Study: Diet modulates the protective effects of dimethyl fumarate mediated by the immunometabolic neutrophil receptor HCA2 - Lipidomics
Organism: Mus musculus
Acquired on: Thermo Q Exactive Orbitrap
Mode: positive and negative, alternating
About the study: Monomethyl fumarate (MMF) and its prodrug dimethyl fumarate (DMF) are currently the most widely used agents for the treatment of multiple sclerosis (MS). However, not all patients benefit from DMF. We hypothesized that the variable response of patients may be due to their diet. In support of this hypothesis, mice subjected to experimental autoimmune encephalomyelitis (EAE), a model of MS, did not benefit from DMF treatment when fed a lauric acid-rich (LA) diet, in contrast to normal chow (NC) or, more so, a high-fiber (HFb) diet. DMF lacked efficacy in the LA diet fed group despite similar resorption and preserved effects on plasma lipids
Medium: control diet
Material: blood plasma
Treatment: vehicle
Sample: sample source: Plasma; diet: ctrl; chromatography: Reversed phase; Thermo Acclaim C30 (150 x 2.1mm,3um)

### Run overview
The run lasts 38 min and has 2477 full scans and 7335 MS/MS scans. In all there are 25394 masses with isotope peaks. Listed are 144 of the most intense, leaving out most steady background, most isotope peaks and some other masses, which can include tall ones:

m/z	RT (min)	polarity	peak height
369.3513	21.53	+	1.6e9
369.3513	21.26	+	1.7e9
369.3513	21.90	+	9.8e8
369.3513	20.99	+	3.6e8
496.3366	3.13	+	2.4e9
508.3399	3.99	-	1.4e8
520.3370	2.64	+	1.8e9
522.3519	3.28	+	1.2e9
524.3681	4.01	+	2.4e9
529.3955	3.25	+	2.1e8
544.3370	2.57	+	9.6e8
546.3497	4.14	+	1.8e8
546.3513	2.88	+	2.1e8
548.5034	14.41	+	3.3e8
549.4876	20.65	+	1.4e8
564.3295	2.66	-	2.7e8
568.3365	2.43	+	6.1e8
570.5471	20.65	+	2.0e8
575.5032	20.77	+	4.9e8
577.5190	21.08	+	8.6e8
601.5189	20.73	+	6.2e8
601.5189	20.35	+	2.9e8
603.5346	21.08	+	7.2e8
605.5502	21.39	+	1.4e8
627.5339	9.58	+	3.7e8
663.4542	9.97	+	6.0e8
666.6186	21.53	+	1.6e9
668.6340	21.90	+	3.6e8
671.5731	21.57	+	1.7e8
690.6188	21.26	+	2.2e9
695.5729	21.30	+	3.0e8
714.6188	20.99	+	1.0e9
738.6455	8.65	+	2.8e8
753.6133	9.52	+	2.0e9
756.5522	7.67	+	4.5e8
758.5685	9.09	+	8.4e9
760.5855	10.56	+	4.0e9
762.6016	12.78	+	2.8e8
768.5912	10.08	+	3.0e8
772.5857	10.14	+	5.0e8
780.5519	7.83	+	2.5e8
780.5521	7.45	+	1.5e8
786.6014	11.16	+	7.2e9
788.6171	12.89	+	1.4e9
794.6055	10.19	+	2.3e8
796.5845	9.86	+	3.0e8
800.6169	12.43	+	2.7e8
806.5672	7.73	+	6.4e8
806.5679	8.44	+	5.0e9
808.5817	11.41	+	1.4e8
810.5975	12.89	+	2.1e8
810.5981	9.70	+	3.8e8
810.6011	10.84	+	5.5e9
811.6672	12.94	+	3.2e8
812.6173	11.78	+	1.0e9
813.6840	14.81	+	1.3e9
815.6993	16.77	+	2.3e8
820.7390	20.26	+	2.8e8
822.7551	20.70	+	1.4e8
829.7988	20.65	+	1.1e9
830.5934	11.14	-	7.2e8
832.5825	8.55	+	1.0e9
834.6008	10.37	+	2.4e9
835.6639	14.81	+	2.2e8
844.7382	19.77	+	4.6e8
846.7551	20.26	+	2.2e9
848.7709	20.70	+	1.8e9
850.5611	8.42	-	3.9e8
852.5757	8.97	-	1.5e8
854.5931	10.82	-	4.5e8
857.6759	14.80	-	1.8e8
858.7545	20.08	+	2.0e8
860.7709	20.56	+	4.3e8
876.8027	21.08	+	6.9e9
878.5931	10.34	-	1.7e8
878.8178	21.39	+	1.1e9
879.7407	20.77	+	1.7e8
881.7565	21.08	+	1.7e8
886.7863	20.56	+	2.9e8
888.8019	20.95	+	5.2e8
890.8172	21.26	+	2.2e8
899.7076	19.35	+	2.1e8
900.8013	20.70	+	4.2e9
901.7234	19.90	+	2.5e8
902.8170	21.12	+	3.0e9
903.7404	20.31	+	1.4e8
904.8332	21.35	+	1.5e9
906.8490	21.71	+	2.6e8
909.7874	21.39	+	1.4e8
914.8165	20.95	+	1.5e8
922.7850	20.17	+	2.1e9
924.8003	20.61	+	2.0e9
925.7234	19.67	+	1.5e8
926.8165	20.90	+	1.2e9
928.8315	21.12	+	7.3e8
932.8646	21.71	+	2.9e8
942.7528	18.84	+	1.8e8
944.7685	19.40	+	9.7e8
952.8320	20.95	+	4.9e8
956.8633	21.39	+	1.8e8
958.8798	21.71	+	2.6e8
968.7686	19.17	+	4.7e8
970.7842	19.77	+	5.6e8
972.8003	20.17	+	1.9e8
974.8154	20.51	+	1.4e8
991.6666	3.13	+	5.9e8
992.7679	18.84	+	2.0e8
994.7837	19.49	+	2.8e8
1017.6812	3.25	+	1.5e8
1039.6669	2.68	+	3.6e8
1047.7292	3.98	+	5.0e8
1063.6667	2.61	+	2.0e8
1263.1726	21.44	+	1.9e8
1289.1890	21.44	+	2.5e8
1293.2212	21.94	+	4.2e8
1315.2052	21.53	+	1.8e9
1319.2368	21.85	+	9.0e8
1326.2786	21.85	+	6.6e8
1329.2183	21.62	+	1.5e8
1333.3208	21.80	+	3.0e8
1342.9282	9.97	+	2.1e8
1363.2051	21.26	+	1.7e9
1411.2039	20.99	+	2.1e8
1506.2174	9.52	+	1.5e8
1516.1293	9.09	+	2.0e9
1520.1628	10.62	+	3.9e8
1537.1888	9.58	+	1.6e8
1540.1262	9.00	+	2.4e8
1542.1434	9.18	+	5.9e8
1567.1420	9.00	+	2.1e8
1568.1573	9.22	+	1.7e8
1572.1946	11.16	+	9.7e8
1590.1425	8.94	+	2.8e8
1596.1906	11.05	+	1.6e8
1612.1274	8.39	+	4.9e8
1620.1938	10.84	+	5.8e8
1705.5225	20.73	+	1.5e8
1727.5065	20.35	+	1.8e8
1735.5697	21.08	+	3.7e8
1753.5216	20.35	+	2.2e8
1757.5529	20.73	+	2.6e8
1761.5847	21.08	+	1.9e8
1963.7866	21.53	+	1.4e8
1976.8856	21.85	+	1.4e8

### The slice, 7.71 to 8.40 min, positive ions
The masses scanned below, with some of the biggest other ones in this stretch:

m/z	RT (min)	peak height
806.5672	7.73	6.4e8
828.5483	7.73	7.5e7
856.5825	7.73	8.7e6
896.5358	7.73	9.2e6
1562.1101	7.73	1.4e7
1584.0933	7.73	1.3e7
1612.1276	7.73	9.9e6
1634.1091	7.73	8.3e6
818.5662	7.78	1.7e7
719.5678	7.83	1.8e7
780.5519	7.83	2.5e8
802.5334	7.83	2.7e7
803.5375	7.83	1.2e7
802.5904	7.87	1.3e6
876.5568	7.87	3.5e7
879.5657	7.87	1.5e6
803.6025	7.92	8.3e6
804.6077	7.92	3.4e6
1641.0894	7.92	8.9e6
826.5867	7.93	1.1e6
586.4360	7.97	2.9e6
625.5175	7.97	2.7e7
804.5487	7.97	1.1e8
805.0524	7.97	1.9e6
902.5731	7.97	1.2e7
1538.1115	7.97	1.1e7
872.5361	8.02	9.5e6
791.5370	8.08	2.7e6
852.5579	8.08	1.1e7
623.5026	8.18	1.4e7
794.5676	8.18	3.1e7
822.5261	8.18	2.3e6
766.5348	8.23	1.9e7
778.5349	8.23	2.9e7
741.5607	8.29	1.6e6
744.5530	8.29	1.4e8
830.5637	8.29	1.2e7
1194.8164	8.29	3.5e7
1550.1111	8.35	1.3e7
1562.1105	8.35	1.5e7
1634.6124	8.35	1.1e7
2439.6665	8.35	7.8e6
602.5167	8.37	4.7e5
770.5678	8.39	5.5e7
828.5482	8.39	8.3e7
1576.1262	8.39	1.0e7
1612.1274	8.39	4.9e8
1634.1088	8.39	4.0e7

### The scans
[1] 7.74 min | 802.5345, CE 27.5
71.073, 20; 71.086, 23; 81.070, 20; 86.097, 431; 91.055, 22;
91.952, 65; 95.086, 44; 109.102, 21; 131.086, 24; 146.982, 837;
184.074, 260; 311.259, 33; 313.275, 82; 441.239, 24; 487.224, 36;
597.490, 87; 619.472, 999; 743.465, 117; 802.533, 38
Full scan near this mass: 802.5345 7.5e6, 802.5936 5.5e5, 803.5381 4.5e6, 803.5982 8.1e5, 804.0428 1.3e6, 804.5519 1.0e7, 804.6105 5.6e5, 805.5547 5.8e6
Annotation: Ion C44H78NNaO8P+, likely [M+Na]+ of C44H78NO8P; structure open. Estimated probability 0.95. Likely class: Glycerophospholipids.
Peaks:
  802.533 = C44H78NNaO8P+ (precursor)
  743.465 = C41H69NaO8P+ (loss of C3H9N)
  313.275 = C19H37O3+
  146.982 = C2H5NaO4P+
  95.086 = C7H11+
  86.097 = C5H12N+

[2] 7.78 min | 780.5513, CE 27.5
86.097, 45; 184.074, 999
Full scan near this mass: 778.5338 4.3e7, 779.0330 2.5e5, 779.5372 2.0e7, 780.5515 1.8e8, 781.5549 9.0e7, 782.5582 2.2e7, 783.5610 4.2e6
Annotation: Elutes with scan 1, and the two masses fit one molecule, C44H78NO8P, as [M+Na]+ there and [M+H]+ here. That would make the ion C44H79NO8P+.
Peaks:
  184.074 = C5H15NO4P+
  86.097 = C5H12N+

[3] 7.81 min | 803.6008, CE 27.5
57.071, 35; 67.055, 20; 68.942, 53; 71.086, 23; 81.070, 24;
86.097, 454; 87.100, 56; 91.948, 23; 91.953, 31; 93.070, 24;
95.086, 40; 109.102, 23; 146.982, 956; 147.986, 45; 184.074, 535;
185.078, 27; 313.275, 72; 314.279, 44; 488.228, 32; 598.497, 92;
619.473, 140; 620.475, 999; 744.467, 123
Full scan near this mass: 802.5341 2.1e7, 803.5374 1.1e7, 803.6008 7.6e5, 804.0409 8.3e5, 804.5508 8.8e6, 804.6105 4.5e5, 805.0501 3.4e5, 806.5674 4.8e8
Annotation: Best ion formula, uncertain: C45H85N2NaO6P+. Estimated probability 0.68. The spectrum may be mixed.
Peaks:
  146.982 = C2H5NaO4P+
  86.097 = C5H12N+

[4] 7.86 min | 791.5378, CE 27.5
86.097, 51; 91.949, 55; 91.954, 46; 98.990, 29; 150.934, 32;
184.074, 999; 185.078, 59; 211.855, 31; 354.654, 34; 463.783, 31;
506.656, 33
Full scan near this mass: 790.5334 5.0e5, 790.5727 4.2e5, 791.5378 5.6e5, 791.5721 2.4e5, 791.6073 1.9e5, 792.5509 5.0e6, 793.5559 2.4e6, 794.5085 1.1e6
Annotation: Best ion formula, uncertain: C43H78NNaO8P+. The selected precursor is its M+1 isotope peak. Estimated probability 0.80.

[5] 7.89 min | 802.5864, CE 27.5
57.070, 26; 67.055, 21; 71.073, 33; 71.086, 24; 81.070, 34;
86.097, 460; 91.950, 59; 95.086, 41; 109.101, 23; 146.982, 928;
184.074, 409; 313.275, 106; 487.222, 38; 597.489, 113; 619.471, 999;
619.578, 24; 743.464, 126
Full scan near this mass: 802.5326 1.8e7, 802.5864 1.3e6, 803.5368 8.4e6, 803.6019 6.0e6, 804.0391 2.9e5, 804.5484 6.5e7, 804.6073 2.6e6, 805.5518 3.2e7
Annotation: A weak lead: PC 36:3;O, C44H82NO9P, [M+H]+. The selected precursor is its M+2 isotope peak. Estimated probability 0.50. The spectrum may be mixed.

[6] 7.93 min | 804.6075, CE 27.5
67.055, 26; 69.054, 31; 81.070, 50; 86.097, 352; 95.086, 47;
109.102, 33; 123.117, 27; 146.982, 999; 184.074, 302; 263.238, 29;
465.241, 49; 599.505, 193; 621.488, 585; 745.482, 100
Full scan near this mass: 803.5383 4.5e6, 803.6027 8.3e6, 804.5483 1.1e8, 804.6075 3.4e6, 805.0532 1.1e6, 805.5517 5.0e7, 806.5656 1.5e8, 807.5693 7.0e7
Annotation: Best ion formula, uncertain: C44H87NO9P+. Estimated probability 0.79. Likely class: Glycerophospholipids. A better scan would help confirm this. The spectrum may be mixed.
Peaks:
  621.488 = C34H70O7P+ (loss of C10H17NO2)
  184.074 = C5H15NO4P+
  95.086 = C7H11+
  86.097 = C5H12N+
  81.070 = C6H9+

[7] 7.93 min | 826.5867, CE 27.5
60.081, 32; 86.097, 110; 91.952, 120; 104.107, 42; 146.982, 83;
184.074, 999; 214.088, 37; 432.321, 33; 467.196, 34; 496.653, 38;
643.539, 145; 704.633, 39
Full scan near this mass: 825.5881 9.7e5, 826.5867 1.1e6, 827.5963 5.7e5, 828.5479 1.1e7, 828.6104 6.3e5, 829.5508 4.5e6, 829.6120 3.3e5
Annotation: A weak lead: PC 38:5;O, C46H82NO9P, [M+H]+. The selected precursor is its M+2 isotope peak. Estimated probability 0.57.

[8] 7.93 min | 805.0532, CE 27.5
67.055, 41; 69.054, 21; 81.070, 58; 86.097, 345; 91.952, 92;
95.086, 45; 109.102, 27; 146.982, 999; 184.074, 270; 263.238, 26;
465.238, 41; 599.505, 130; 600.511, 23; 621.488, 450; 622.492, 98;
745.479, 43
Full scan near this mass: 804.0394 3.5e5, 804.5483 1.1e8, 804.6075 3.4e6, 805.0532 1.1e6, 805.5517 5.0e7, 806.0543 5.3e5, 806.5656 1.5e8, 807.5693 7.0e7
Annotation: Fragments with one fitting formula: 86.097 C5H12N+, 81.070 C6H9+. The spectrum may be mixed.

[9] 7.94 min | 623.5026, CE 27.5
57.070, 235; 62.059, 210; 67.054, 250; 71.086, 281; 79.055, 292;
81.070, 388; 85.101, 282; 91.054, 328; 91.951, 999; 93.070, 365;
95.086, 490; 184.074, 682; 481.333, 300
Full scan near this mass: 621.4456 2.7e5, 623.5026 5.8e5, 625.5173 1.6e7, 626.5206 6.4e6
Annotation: Fragments with one fitting formula: 95.086 C7H11+, 93.070 C7H9+, 91.054 C7H7+, 85.101 C6H13+, 81.070 C6H9+, 79.055 C6H7+, 71.086 C5H11+, 67.054 C5H7+, 62.059 C2H8NO+, 57.070 C4H9+.

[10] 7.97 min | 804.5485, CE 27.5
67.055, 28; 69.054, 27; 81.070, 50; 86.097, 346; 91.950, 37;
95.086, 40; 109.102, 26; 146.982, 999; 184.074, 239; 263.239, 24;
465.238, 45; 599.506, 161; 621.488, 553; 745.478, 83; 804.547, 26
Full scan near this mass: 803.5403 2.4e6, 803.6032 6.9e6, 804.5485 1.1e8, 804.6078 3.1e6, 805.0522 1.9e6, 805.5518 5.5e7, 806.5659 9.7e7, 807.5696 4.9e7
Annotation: A weak lead: PC 36:4, C44H80NO8P, [M+Na]+. Estimated probability 0.59.
Peaks:
  804.547 = C44H80NNaO8P+ (precursor)
  745.478 = C41H71NaO8P+ (loss of C3H9N)
  465.238 = C23H39NaO6P+
  146.982 = C2H5NaO4P+
  95.086 = C7H11+
  86.097 = C5H12N+
  81.070 = C6H9+

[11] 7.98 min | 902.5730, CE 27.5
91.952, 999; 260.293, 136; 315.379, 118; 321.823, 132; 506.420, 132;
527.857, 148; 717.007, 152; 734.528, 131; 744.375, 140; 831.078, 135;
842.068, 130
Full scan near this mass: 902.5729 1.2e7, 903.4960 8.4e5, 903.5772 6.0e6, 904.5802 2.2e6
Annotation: The ion is C47H85NO13P+. This ion alone may not settle the call. Much of the strong signal is not assigned to this ion.

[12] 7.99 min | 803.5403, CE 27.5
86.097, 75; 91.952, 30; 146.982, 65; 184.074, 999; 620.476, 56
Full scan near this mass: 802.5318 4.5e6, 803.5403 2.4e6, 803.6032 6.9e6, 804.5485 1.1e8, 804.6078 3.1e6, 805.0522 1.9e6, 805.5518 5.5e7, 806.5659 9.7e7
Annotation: The ion is C44H78NNaO8P+. The selected precursor is its M+1 isotope peak. Estimated probability 0.93. The spectrum may be mixed.

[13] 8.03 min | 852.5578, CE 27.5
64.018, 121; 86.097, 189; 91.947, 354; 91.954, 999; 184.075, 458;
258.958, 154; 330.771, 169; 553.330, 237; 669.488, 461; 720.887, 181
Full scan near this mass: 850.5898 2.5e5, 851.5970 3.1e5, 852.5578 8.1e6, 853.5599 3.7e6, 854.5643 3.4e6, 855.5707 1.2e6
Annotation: Fragments with one fitting formula: 86.097 C5H12N+, 64.018 C4H2N+.

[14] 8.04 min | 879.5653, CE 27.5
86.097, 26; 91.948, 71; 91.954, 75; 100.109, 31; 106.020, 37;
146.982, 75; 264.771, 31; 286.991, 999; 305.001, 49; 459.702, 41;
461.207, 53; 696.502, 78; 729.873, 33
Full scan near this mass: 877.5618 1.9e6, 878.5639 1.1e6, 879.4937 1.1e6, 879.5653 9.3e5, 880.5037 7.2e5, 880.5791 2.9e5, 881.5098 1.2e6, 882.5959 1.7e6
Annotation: A weak lead: PC 42:9, C50H82NO8P, [M+Na]+. The selected precursor is its M+1 isotope peak. Estimated probability 0.63. The spectrum may be mixed.

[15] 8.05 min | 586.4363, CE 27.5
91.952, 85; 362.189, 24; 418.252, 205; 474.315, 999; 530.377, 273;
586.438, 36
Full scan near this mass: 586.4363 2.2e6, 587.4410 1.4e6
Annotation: Ion C36H61NO3P+, likely [M+H]+ of C36H60NO3P; structure open. A better scan would help confirm this. Estimated probability 0.77.
Chance of each structure for C36H60NO3P [M+H]+:
  CCCCN(CCCC)P(=O)(Oc1ccc(C(C)(C)C)cc1C(C)(C)C)Oc1ccc(C(C)(C)C)cc1C(C)(C)C (in silico), p=0.09
  CC(C)(C)c1cc(C(C)(C)C)c(OP(N)(=O)Oc2c(C(C)(C)C)cc(C(C)(C)C)cc2C(C)(C)C)c(C(C)(C)C)c1 (in silico), p=0.03
  something else, p=0.88
Peaks:
  586.438 = C36H61NO3P+ (precursor)
  530.377 = C32H53NO3P+ (loss of C4H8)
  474.315 = C28H45NO3P+ (loss of C8H16)
  418.252 = C24H37NO3P+ (loss of C12H24)

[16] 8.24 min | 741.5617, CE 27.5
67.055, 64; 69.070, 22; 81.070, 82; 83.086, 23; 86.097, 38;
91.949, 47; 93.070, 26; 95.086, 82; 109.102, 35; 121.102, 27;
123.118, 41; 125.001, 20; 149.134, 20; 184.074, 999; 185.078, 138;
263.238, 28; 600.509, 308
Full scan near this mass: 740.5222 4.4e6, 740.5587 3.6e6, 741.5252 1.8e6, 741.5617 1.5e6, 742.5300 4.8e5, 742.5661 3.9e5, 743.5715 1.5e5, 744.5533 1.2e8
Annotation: Likely the lipid PC O-34:4 (C42H78NO7P, [M+H]+). The selected precursor is its M+1 isotope peak. Estimated probability 0.80. The spectrum may be mixed.

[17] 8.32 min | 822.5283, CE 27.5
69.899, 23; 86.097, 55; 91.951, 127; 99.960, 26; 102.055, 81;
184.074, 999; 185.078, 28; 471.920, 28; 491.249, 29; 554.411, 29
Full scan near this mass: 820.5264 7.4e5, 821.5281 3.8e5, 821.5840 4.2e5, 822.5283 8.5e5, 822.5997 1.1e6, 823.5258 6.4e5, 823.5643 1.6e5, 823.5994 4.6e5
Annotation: Best ion formula, uncertain: C45H77NO10P+. The spectrum may be mixed.
Peaks:
  184.074 = C5H15NO4P+
  102.055 = C4H8NO2+
  86.097 = C5H12N+

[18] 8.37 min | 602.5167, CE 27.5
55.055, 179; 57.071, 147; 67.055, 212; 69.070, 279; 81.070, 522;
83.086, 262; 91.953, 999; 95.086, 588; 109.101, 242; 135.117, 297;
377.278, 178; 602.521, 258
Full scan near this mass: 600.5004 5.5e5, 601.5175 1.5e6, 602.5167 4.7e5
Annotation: Fragments with one fitting formula: 135.117 C10H15+, 109.101 C8H13+, 95.086 C7H11+, 83.086 C6H11+, 81.070 C6H9+, 69.070 C5H9+, 67.055 C5H7+, 57.071 C4H9+, 55.055 C4H7+.

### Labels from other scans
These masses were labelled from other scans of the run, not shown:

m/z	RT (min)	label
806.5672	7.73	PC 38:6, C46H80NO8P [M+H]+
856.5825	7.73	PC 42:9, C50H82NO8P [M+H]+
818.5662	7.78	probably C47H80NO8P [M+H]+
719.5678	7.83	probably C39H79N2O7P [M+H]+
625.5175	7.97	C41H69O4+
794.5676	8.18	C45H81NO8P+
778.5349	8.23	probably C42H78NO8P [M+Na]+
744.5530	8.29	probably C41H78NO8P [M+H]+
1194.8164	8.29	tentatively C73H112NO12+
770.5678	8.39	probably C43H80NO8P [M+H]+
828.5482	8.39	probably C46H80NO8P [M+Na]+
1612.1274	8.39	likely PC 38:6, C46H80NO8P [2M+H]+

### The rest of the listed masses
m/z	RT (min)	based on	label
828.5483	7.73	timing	probably [M+Na]+ of the molecule that gives 806.5672 (PC 38:6)
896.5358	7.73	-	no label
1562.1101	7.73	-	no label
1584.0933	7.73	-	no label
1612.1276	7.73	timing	probably [2M+H]+ of the molecule that gives 806.5672 (PC 38:6)
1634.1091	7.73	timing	probably [2M+Na]+ of the molecule that gives 806.5672 (PC 38:6)
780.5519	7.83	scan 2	probably C44H78NO8P [M+H]+
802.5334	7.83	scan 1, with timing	probably [M+Na]+ of the molecule that gives 780.5519 (C44H78NO8P)
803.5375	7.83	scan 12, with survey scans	probably an isotope peak of 802.5334
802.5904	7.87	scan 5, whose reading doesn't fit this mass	no label
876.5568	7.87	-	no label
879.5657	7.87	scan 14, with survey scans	probably an isotope peak of 876.5568
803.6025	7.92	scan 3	tentatively C45H85N2NaO6P+ (the spectrum may be mixed)
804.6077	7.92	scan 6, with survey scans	probably an isotope peak of 803.6025, and not the ion that its scan alone suggests
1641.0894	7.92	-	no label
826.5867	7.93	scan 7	perhaps an isotope peak of C46H83NO9P+
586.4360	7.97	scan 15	probably C36H60NO3P [M+H]+
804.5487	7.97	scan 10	tentatively PC 36:4, C44H80NO8P [M+Na]+
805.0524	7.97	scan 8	no label
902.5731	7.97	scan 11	probably C47H85NO13P+ (the spectrum may be mixed)
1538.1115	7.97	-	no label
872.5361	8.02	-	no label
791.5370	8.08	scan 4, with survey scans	probably an isotope peak of 790.5336
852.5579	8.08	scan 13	no label
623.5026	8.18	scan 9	no label
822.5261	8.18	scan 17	tentatively C45H77NO10P+ (the spectrum may be mixed)
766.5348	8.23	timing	probably [M+Na]+ of the molecule that gives 744.5530 (C41H78NO8P)
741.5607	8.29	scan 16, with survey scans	probably an isotope peak of 740.5586
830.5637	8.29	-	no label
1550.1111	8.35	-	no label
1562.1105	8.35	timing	probably [2M+Na]+ of the molecule that gives 770.5678 (C43H80NO8P)
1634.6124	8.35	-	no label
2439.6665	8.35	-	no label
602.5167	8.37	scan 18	no label
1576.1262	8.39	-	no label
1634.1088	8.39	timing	probably [2M+Na]+ of the molecule that gives 1612.1274 (likely PC 38:6)

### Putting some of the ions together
- At 7.73 min, 4 masses probably come from one molecule, PC 38:6 (C46H80NO8P): 806.5672 [M+H]+, 828.5483 [M+Na]+, 1612.1276 [2M+H]+ and 1634.1091 [2M+Na]+.
- At 7.83 min, 2 masses probably come from one molecule, C44H78NO8P: 780.5519 [M+H]+ and 802.5334 [M+Na]+.
- At 8.29 min, 2 masses probably come from one molecule, C41H78NO8P: 744.5530 [M+H]+ and 766.5348 [M+Na]+.
- At 8.39 min, 2 masses probably come from one molecule, likely PC 38:6 (C46H80NO8P): 1612.1274 [2M+H]+ and 1634.1088 [2M+Na]+.
- At 8.39 min, 2 masses probably come from one molecule, C43H80NO8P: 770.5678 [M+H]+ and 1562.1105 [2M+Na]+.